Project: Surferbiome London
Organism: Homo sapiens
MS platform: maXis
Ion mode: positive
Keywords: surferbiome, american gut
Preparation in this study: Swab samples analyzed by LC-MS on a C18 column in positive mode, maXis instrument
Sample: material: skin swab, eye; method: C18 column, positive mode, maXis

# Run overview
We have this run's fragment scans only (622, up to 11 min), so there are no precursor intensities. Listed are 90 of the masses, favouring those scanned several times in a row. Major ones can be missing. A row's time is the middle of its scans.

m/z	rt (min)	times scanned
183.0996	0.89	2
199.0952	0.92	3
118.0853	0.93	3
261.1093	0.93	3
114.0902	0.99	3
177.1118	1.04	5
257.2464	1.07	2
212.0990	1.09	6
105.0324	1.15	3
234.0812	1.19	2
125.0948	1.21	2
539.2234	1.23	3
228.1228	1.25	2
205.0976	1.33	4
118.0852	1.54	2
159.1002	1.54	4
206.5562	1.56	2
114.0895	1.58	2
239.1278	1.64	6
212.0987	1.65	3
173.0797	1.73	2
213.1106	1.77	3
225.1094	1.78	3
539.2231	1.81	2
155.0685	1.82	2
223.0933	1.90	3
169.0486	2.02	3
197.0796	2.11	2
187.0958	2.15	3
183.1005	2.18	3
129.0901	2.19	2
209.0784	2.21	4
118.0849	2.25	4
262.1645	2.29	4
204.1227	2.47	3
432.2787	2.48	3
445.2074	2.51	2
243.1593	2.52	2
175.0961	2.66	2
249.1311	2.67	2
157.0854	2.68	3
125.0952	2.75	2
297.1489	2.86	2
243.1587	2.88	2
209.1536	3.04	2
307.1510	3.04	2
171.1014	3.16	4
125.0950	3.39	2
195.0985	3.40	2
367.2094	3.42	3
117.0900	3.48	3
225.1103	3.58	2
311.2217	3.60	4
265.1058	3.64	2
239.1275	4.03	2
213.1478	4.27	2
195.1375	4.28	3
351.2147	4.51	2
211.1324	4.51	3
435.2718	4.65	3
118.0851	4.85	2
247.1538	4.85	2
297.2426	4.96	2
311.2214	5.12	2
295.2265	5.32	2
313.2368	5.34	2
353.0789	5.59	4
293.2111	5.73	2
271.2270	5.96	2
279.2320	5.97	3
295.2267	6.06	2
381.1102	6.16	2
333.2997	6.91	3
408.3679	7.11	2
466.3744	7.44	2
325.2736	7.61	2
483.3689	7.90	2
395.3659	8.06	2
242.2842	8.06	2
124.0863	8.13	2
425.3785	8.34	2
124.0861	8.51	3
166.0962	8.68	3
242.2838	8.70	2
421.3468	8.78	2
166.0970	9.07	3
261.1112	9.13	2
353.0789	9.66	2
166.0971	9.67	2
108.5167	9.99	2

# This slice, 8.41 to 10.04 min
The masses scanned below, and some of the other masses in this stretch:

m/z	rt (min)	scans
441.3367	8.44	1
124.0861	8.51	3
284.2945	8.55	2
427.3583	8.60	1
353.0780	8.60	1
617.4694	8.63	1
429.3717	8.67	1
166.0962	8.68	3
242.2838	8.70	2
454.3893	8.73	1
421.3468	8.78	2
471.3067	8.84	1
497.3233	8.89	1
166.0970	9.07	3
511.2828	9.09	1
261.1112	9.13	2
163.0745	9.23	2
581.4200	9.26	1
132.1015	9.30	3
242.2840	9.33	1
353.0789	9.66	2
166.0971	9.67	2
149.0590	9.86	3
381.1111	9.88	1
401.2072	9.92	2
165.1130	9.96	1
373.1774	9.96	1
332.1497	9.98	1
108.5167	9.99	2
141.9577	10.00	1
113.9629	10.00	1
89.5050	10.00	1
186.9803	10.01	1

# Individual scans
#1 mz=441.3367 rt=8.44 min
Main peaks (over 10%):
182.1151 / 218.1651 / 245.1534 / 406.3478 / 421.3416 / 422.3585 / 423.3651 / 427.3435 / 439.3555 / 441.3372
Tentative composition C29H45O3+. This scan alone may not settle the call. Much of the strong signal is not assigned to this ion.

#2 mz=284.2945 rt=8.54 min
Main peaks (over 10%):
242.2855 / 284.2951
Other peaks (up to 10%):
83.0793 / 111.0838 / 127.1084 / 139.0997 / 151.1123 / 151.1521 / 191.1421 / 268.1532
Tentative composition C18H38NO+.

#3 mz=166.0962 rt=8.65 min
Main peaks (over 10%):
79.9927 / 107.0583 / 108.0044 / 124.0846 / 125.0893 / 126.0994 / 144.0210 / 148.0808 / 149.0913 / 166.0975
Mass differences fit C2H2O to 124.0846.

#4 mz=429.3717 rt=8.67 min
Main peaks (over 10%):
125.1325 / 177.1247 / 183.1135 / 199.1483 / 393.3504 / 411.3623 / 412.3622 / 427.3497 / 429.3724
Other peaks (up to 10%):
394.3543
Tentative composition C29H49O2+.

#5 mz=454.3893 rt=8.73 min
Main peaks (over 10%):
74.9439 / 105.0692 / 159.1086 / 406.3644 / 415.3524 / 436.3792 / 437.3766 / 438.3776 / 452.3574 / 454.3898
Tentative composition C27H52NO4+. Much of the strong signal is not assigned to this ion.

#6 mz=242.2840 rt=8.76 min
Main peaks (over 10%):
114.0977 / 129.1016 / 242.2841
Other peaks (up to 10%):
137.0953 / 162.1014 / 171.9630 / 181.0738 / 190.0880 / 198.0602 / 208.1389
Tentative composition C16H36N+.

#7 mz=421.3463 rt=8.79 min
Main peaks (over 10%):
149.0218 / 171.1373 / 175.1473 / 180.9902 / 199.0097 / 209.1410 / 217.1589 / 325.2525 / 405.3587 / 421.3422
Unassigned.

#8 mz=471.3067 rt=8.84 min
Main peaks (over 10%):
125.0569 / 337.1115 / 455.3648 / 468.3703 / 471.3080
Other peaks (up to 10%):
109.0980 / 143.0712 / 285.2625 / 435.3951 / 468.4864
Tentative composition C27H44NaO5+. Another ion of the same compound would help confirm this.

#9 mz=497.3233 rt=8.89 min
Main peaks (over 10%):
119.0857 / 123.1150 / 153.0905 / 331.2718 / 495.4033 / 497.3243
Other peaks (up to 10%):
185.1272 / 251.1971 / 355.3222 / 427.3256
Tentative composition C29H46NaO5+. Another ion of the same compound would help confirm this.

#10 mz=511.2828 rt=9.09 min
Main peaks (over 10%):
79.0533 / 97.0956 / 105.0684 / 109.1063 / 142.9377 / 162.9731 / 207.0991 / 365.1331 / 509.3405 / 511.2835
Fragments with one fitting formula: 79.0533 C6H7+.

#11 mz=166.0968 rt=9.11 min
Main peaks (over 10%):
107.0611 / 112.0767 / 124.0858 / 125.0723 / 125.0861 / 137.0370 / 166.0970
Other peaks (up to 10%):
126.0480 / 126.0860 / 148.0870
Mass differences fit C2H2O to 124.0858. Tentative composition C8H12N3O+. This scan alone may not settle the call.

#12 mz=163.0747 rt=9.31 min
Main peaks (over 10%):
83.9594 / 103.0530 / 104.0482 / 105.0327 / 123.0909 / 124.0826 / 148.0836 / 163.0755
Mass differences fit C2H4O2 to 103.0530. Tentative composition C10H11O2+. This scan alone may not settle the call.

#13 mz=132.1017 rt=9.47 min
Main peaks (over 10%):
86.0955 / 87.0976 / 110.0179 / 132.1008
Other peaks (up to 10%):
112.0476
C6H14NO2+; most likely C6H13NO2 as [M+H]+. No structure assigned. Estimated probability 0.95.
Possible structures for C6H13NO2 [M+H]+ (probability): Leucine, CC(C)CC(N)C(=O)O: 34%; none of these: 66%

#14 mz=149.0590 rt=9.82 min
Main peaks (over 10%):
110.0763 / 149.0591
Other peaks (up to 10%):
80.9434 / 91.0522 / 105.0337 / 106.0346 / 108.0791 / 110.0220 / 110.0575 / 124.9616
Tentative composition C9H9O2+. This scan alone may not settle the call.

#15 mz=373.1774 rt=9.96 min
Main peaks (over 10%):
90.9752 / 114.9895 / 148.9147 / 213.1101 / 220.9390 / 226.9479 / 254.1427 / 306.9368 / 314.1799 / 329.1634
Tentative composition C20H25N2O5+. Another ion of the same compound would help confirm this. Much of the strong signal is not assigned to this ion.

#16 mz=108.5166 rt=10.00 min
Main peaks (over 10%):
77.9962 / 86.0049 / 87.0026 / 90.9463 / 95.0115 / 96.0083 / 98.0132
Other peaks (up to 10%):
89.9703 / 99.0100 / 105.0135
No confident match or formula.

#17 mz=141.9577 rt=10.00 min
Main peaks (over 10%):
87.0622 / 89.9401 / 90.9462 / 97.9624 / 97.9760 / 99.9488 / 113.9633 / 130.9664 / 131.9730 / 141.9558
Likely inorganic or metal-containing ion. Estimated probability 0.65.

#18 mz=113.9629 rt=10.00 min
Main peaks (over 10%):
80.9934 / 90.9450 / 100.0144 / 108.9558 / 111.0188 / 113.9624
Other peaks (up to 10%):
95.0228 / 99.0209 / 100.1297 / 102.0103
Reads as iron adduct ion (FeC2H4NO+). This scan alone may not settle the call. Estimated probability 0.92.

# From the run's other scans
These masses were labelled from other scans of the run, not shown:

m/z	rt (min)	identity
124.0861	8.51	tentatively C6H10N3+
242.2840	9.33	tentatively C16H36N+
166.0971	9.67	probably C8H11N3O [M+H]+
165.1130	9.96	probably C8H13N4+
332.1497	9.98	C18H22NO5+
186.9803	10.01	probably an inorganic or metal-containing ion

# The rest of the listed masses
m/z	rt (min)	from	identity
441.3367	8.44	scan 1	tentatively C29H45O3+ (the spectrum may be mixed)
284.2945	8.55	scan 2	tentatively C18H38NO+
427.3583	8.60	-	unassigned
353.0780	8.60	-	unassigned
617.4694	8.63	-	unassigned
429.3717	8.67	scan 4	tentatively C29H49O2+
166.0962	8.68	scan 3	unassigned
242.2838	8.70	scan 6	tentatively C16H36N+
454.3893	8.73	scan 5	tentatively C27H52NO4+ (the spectrum may be mixed)
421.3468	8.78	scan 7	unassigned
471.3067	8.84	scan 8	tentatively C27H44NaO5+
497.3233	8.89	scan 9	tentatively C29H46NaO5+
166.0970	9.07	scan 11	tentatively C8H12N3O+
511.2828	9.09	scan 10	unassigned
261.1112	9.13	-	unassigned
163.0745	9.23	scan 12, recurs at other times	tentatively C10H11O2+ (perhaps background, or a peak's tail)
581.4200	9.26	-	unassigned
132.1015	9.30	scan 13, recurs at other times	probably C6H13NO2 [M+H]+ (perhaps background, or a peak's tail)
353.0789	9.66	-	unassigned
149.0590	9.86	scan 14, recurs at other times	tentatively C9H9O2+ (perhaps background, or a peak's tail)
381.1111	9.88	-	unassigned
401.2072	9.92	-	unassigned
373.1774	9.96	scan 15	tentatively C20H25N2O5+ (the spectrum may be mixed)
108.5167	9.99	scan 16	unassigned
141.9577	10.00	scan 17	probably an inorganic or metal-containing ion
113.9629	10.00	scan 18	probably an iron adduct ion
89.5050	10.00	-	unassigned